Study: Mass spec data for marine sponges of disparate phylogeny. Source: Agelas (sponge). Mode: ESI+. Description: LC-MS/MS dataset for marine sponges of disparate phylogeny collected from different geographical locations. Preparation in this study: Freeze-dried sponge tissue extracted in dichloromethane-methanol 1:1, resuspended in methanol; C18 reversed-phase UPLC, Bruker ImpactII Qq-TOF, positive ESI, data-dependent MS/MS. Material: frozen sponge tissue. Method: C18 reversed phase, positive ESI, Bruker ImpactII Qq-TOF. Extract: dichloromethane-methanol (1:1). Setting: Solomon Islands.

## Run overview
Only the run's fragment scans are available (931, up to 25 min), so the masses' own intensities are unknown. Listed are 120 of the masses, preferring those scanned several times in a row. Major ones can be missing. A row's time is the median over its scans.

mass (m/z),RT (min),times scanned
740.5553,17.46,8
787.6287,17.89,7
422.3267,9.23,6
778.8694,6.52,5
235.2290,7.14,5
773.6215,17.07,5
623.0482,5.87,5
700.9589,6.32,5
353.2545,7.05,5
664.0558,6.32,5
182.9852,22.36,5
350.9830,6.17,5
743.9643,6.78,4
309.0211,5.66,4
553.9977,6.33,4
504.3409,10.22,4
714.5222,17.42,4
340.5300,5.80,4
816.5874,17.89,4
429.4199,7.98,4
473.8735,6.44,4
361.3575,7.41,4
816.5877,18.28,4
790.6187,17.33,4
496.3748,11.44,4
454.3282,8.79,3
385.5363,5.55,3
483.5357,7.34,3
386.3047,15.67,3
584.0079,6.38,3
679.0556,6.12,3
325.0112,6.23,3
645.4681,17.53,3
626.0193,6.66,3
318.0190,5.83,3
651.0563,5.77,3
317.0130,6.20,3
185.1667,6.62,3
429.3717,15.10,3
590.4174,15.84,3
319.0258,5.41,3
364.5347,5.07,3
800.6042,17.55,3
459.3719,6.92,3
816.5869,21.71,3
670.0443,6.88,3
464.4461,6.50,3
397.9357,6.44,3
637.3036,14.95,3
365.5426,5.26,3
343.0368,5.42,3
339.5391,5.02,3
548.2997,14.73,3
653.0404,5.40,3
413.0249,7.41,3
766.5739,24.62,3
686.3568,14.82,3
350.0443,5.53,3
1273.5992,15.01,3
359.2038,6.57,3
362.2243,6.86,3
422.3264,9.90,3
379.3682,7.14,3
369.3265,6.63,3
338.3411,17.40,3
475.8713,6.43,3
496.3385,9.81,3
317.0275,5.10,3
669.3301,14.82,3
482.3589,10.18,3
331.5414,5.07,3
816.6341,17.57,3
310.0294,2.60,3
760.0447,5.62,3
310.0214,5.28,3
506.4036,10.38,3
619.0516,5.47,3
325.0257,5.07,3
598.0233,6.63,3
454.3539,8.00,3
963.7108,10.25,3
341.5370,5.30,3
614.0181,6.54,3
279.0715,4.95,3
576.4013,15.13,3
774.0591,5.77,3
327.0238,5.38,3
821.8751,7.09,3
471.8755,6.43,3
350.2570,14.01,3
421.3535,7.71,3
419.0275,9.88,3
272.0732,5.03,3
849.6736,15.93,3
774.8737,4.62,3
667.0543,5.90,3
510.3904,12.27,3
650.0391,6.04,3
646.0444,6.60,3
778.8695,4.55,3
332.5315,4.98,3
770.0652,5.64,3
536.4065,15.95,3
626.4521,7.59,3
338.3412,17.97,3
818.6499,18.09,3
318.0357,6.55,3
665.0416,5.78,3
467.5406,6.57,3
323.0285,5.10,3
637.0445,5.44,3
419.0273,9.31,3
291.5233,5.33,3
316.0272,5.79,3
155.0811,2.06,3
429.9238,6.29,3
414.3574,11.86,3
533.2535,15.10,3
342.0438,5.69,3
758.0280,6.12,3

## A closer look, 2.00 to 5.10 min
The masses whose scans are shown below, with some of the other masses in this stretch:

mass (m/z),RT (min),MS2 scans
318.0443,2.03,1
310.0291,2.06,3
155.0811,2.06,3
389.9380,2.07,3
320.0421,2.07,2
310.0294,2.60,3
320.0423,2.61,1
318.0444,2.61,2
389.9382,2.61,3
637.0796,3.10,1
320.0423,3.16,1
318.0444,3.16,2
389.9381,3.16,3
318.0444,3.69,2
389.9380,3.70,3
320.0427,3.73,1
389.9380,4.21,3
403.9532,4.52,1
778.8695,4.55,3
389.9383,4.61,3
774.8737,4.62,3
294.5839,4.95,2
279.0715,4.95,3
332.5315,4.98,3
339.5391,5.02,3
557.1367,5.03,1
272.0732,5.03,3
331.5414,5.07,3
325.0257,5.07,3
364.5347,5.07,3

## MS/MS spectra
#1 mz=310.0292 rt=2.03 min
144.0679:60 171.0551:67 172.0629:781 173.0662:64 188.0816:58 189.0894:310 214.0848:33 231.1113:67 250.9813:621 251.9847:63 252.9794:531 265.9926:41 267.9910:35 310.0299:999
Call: C11H13BrN5O+; most likely C11H12BrN5O as [M+H]+. No structure assigned. Class: Carboxylic acids and derivatives.
Ranked candidates for C11H12BrN5O [M+H]+: Monobromoisophakellin, NC1=NC23CCCN2C(=O)c2[nH]cc(Br)c2C3N1 18%; monobromophakellin, NC1=NC23CCCN2C(=O)c2cc(Br)cn2C3N1 9%; NC1=NC2n3c(Br)ccc3C(=O)N3CCCC23N1 7%; NC1=NC2c3cc(Br)[nH]c3C(=O)N3CCCC23N1 (in silico) 3%; not listed 63%
Peak formulas, by exact mass: m/z 310.0299 C11H13BrN5O+ precursor; m/z 265.9926 C10H9BrN3O+ (loss of CH4N2); m/z 250.9813 C10H8BrN2O+ (loss of CH5N3); m/z 189.0894 C10H11N3O+•; m/z 188.0816 C10H10N3O+; m/z 172.0629 C10H8N2O+•; m/z 171.0551 C10H7N2O+

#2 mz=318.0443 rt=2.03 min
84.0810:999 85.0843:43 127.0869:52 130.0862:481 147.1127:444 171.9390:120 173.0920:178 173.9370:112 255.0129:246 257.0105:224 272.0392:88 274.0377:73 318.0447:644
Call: [M+H]+ of C11H16BrN3O3, probably 4-Bromopyrrole-2-carboxy-N(E)-lysine, NC(CCCCNC(=O)c1cc(Br)c[nH]1)C(=O)O. Class: Carboxylic acids and derivatives.
Ranked candidates for C11H16BrN3O3 [M+H]+: 4-Bromopyrrole-2-carboxy-N(E)-lysine, NC(CCCCNC(=O)c1cc(Br)c[nH]1)C(=O)O 72%; not listed 28%
Peak formulas, by exact mass: m/z 318.0447 C11H17BrN3O3+ precursor; m/z 272.0392 C10H15BrN3O+ (loss of CH2O2); m/z 255.0129 C10H12BrN2O+ (loss of CH5NO2); m/z 173.0920 C7H13N2O3+ (*C(=O)NCCCCC(N)C(=O)O); m/z 147.1127 C6H15N2O2+ (*NCCCCC(N)C(=O)O); m/z 130.0862 C6H12NO2+ (*CCCCC(N)C(=O)O); m/z 127.0869 C6H11N2O+; m/z 84.0810 C5H10N+

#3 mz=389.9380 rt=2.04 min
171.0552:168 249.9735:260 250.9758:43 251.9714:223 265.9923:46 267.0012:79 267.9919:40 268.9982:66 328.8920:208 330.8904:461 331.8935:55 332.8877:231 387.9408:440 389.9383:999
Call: Reads as inorganic or metal-containing ion.

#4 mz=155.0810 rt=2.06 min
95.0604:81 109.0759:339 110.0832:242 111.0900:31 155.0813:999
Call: Ion formula C7H11N2O2+; adduct and structure open.
Peak formulas, by exact mass: m/z 155.0813 C7H11N2O2+ precursor; m/z 109.0759 C6H9N2+ (loss of CH2O2); m/z 95.0604 C5H7N2+ (loss of C2H4O2)

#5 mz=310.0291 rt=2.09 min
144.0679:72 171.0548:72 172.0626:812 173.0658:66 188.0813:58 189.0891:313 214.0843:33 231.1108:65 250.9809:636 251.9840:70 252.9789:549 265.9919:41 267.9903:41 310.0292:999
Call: C11H13BrN5O+; most likely C11H12BrN5O as [M+H]+. No structure assigned. Class: Carboxylic acids and derivatives.
Ranked candidates for C11H12BrN5O [M+H]+: Monobromoisophakellin, NC1=NC23CCCN2C(=O)c2[nH]cc(Br)c2C3N1 18%; monobromophakellin, NC1=NC23CCCN2C(=O)c2cc(Br)cn2C3N1 9%; NC1=NC2n3c(Br)ccc3C(=O)N3CCCC23N1 7%; NC1=NC2c3cc(Br)[nH]c3C(=O)N3CCCC23N1 (in silico) 3%; not listed 63%
Peak formulas, by exact mass: m/z 310.0292 C11H13BrN5O+ precursor; m/z 265.9919 C10H9BrN3O+ (loss of CH4N2); m/z 250.9809 C10H8BrN2O+ (loss of CH5N3); m/z 189.0891 C10H11N3O+•; m/z 188.0813 C10H10N3O+; m/z 172.0626 C10H8N2O+•; m/z 171.0548 C10H7N2O+

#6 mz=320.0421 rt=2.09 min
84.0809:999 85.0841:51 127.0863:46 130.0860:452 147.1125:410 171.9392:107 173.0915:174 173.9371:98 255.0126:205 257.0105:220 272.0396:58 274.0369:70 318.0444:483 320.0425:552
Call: Small ions: 130.0860 C6H12NO2+, 84.0809 C5H10N+.

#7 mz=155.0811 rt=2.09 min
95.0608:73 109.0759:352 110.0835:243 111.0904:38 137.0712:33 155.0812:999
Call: Ion formula C7H11N2O2+; adduct and structure open.
Peak formulas, by exact mass: m/z 155.0812 C7H11N2O2+ precursor; m/z 137.0712 C7H9N2O+ (loss of H2O); m/z 109.0759 C6H9N2+ (loss of CH2O2); m/z 95.0608 C5H7N2+ (loss of C2H4O2)

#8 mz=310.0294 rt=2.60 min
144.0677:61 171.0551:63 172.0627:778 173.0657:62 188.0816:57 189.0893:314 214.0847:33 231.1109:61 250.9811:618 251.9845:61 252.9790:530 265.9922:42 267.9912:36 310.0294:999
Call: C11H13BrN5O+; most likely C11H12BrN5O as [M+H]+. No structure assigned. Class: Carboxylic acids and derivatives.
Ranked candidates for C11H12BrN5O [M+H]+: Monobromoisophakellin, NC1=NC23CCCN2C(=O)c2[nH]cc(Br)c2C3N1 18%; monobromophakellin, NC1=NC23CCCN2C(=O)c2cc(Br)cn2C3N1 9%; NC1=NC2n3c(Br)ccc3C(=O)N3CCCC23N1 7%; NC1=NC2c3cc(Br)[nH]c3C(=O)N3CCCC23N1 (in silico) 3%; not listed 63%
Peak formulas, by exact mass: m/z 310.0294 C11H13BrN5O+ precursor; m/z 265.9922 C10H9BrN3O+ (loss of CH4N2); m/z 250.9811 C10H8BrN2O+ (loss of CH5N3); m/z 189.0893 C10H11N3O+•; m/z 188.0816 C10H10N3O+; m/z 172.0627 C10H8N2O+•; m/z 171.0551 C10H7N2O+

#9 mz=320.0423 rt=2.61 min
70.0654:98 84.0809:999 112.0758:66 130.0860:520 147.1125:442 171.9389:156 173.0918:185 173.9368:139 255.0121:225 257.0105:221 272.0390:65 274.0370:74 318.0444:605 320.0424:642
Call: Small ions: 130.0860 C6H12NO2+, 112.0758 C6H10NO+, 84.0809 C5H10N+, 70.0654 C4H8N+.

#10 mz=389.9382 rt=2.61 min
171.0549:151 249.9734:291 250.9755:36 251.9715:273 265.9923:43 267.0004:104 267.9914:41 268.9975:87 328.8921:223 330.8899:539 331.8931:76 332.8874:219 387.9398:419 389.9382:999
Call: Reads as inorganic or metal-containing ion.

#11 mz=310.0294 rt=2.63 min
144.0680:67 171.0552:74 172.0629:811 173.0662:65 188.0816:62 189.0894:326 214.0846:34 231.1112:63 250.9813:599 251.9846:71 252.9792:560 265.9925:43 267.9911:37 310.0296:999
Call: C11H13BrN5O+; most likely C11H12BrN5O as [M+H]+. No structure assigned. Class: Carboxylic acids and derivatives.
Ranked candidates for C11H12BrN5O [M+H]+: Monobromoisophakellin, NC1=NC23CCCN2C(=O)c2[nH]cc(Br)c2C3N1 18%; monobromophakellin, NC1=NC23CCCN2C(=O)c2cc(Br)cn2C3N1 9%; NC1=NC2n3c(Br)ccc3C(=O)N3CCCC23N1 7%; NC1=NC2c3cc(Br)[nH]c3C(=O)N3CCCC23N1 (in silico) 3%; not listed 63%
Peak formulas, by exact mass: m/z 310.0296 C11H13BrN5O+ precursor; m/z 265.9925 C10H9BrN3O+ (loss of CH4N2); m/z 250.9813 C10H8BrN2O+ (loss of CH5N3); m/z 189.0894 C10H11N3O+•; m/z 188.0816 C10H10N3O+; m/z 172.0629 C10H8N2O+•; m/z 171.0552 C10H7N2O+

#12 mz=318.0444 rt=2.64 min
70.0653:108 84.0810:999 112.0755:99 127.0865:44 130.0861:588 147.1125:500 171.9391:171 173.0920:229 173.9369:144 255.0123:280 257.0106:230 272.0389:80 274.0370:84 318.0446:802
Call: [M+H]+ of C11H16BrN3O3, probably 4-Bromopyrrole-2-carboxy-N(E)-lysine, NC(CCCCNC(=O)c1cc(Br)c[nH]1)C(=O)O. Class: Carboxylic acids and derivatives.
Ranked candidates for C11H16BrN3O3 [M+H]+: 4-Bromopyrrole-2-carboxy-N(E)-lysine, NC(CCCCNC(=O)c1cc(Br)c[nH]1)C(=O)O 72%; not listed 28%
Peak formulas, by exact mass: m/z 318.0446 C11H17BrN3O3+ precursor; m/z 272.0389 C10H15BrN3O+ (loss of CH2O2); m/z 255.0123 C10H12BrN2O+ (loss of CH5NO2); m/z 173.0920 C7H13N2O3+ (*C(=O)NCCCCC(N)C(=O)O); m/z 147.1125 C6H15N2O2+ (*NCCCCC(N)C(=O)O); m/z 130.0861 C6H12NO2+ (*CCCCC(N)C(=O)O); m/z 127.0865 C6H11N2O+; m/z 112.0755 C6H10NO+; m/z 84.0810 C5H10N+; m/z 70.0653 C4H8N+

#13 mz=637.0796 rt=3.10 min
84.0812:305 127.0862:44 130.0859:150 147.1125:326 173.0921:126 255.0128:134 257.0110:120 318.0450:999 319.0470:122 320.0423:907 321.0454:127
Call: Small ions: 173.0921 C7H13N2O3+, 147.1125 C6H15N2O2+, 130.0859 C6H12NO2+, 84.0812 C5H10N+.

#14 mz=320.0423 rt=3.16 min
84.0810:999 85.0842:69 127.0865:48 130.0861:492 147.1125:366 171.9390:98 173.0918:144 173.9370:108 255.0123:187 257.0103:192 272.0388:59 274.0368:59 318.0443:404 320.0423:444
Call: Small ions: 130.0861 C6H12NO2+, 84.0810 C5H10N+.

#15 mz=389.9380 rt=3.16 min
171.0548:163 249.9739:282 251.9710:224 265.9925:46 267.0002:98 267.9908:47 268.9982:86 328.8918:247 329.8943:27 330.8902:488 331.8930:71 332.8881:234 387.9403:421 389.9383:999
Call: Reads as inorganic or metal-containing ion.

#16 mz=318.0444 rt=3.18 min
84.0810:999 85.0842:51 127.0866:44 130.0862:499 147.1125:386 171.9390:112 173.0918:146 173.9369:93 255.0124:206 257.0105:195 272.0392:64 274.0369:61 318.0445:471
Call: [M+H]+ of C11H16BrN3O3, probably 4-Bromopyrrole-2-carboxy-N(E)-lysine, NC(CCCCNC(=O)c1cc(Br)c[nH]1)C(=O)O. Class: Carboxylic acids and derivatives.
Ranked candidates for C11H16BrN3O3 [M+H]+: 4-Bromopyrrole-2-carboxy-N(E)-lysine, NC(CCCCNC(=O)c1cc(Br)c[nH]1)C(=O)O 72%; not listed 28%
Peak formulas, by exact mass: m/z 318.0445 C11H17BrN3O3+ precursor; m/z 272.0392 C10H15BrN3O+ (loss of CH2O2); m/z 255.0124 C10H12BrN2O+ (loss of CH5NO2); m/z 173.0918 C7H13N2O3+ (*C(=O)NCCCCC(N)C(=O)O); m/z 147.1125 C6H15N2O2+ (*NCCCCC(N)C(=O)O); m/z 130.0862 C6H12NO2+ (*CCCCC(N)C(=O)O); m/z 127.0866 C6H11N2O+; m/z 84.0810 C5H10N+

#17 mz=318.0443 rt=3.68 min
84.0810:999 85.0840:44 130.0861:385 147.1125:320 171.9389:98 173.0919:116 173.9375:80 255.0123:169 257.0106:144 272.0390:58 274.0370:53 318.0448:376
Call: [M+H]+ of C11H16BrN3O3, probably 4-Bromopyrrole-2-carboxy-N(E)-lysine, NC(CCCCNC(=O)c1cc(Br)c[nH]1)C(=O)O. Class: Carboxylic acids and derivatives.
Ranked candidates for C11H16BrN3O3 [M+H]+: 4-Bromopyrrole-2-carboxy-N(E)-lysine, NC(CCCCNC(=O)c1cc(Br)c[nH]1)C(=O)O 72%; not listed 28%
Peak formulas, by exact mass: m/z 318.0448 C11H17BrN3O3+ precursor; m/z 272.0390 C10H15BrN3O+ (loss of CH2O2); m/z 255.0123 C10H12BrN2O+ (loss of CH5NO2); m/z 173.0919 C7H13N2O3+ (*C(=O)NCCCCC(N)C(=O)O); m/z 147.1125 C6H15N2O2+ (*NCCCCC(N)C(=O)O); m/z 130.0861 C6H12NO2+ (*CCCCC(N)C(=O)O); m/z 84.0810 C5H10N+

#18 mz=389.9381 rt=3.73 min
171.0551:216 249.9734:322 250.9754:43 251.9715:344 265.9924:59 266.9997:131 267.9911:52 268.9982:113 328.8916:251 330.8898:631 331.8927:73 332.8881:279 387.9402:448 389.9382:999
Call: Reads as inorganic or metal-containing ion.

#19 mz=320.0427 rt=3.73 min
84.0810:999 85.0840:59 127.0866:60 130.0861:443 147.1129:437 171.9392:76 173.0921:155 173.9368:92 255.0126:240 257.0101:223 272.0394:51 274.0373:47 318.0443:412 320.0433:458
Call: Small ions: 130.0861 C6H12NO2+, 84.0810 C5H10N+.

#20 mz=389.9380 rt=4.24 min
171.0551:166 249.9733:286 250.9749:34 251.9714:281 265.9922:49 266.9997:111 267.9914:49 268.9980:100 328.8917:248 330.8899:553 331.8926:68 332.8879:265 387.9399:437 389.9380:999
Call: Reads as inorganic or metal-containing ion.

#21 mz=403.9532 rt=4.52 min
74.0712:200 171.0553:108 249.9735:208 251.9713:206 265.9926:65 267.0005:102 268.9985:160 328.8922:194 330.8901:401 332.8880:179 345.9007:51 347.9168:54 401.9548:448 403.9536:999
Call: Reads as inorganic or metal-containing ion.

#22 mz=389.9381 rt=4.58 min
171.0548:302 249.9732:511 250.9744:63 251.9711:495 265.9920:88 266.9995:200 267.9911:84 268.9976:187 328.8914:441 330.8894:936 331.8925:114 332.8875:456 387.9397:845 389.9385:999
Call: Reads as inorganic or metal-containing ion.

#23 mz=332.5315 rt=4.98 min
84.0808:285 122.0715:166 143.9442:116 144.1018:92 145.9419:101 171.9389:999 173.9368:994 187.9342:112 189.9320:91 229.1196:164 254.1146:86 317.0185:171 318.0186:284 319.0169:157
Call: Small ions: 84.0808 C5H10N+.

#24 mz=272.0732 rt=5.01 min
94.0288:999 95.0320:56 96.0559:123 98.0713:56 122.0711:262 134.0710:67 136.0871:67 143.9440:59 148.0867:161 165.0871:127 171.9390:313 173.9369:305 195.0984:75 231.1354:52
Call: Small ions: 148.0867 C8H10N3+, 134.0710 C7H8N3+, 122.0711 C6H8N3+, 94.0288 C5H4NO+.

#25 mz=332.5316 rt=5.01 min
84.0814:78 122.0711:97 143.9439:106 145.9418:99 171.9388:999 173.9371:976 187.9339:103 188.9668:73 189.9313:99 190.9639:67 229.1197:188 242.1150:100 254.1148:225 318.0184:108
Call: Small ions: 122.0711 C6H8N3+.

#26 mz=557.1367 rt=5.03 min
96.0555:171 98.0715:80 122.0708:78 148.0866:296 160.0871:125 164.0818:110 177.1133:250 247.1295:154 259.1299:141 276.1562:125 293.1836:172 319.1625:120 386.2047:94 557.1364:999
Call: C22H26BrN10O3+; most likely C22H25BrN10O3 as [M+H]+. No structure assigned. Class: Carboxylic acids and derivatives.
Ranked candidates for C22H25BrN10O3 [M+H]+: N=C1NC(=O)C(C2C(CNC(=O)c3cc(Br)c[nH]3)C(CNC(=O)c3ccc[nH]3)C2c2c[nH]c(=N)[nH]2)N1 25%; N=C1NC(=O)C(C2C(CNC(=O)c3ccc[nH]3)C(CNC(=O)c3cc(Br)c[nH]3)C2c2c[nH]c(=N)[nH]2)N1 (in silico) 5%; not listed 70%
Peak formulas, by exact mass: m/z 557.1364 C22H26BrN10O3+ precursor; m/z 386.2047 C17H24N9O2+; m/z 319.1625 C13H19N8O2+; m/z 293.1836 C12H21N8O+; m/z 276.1562 C12H18N7O+; m/z 259.1299 C12H15N6O+; m/z 247.1295 C11H15N6O+; m/z 164.0818 C8H10N3O+; m/z 160.0871 C9H10N3+; m/z 148.0866 C8H10N3+; m/z 122.0708 C6H8N3+; m/z 98.0715 C4H8N3+; m/z 96.0555 C4H6N3+

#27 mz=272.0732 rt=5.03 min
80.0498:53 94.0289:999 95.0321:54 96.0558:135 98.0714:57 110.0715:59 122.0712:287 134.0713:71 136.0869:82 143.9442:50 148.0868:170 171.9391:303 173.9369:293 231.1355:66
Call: Small ions: 94.0289 C5H4NO+, 80.0498 C5H6N+.

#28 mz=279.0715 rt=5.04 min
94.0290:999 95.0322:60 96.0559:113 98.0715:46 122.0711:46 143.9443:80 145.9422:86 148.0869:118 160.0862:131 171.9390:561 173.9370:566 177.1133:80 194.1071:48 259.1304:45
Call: Small ions: 148.0869 C8H10N3+, 94.0290 C5H4NO+.

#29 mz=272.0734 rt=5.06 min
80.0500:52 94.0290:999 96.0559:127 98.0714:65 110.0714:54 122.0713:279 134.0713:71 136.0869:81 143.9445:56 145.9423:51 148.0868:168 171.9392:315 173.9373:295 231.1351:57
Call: Small ions: 148.0868 C8H10N3+, 94.0290 C5H4NO+, 80.0500 C5H6N+.

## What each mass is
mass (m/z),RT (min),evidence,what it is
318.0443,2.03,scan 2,"likely 4-Bromopyrrole-2-carboxy-N(E)-lysine, C11H16BrN3O3 [M+H]+"
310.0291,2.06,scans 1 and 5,probably C11H12BrN5O [M+H]+
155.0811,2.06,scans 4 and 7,C7H11N2O2+
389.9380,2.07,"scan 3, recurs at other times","probably an inorganic or metal-containing ion (perhaps background, or a peak's tail)"
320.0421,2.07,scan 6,no label
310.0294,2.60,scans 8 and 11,probably C11H12BrN5O [M+H]+
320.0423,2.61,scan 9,no label
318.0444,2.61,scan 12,"likely 4-Bromopyrrole-2-carboxy-N(E)-lysine, C11H16BrN3O3 [M+H]+"
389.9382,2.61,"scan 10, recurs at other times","probably an inorganic or metal-containing ion (perhaps background, or a peak's tail)"
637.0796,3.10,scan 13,no label
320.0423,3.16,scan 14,no label
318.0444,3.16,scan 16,"likely 4-Bromopyrrole-2-carboxy-N(E)-lysine, C11H16BrN3O3 [M+H]+"
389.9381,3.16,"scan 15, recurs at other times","probably an inorganic or metal-containing ion (perhaps background, or a peak's tail)"
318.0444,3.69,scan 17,"likely 4-Bromopyrrole-2-carboxy-N(E)-lysine, C11H16BrN3O3 [M+H]+"
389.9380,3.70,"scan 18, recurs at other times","probably an inorganic or metal-containing ion (perhaps background, or a peak's tail)"
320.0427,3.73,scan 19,no label
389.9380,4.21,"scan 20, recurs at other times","probably an inorganic or metal-containing ion (perhaps background, or a peak's tail)"
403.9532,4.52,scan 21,probably an inorganic or metal-containing ion
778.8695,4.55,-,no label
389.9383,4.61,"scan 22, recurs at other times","probably an inorganic or metal-containing ion (perhaps background, or a peak's tail)"
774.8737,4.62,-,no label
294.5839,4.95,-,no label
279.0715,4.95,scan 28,no label
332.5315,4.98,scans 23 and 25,no label
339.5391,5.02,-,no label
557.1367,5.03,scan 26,probably C22H25BrN10O3 [M+H]+
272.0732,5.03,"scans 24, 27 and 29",no label
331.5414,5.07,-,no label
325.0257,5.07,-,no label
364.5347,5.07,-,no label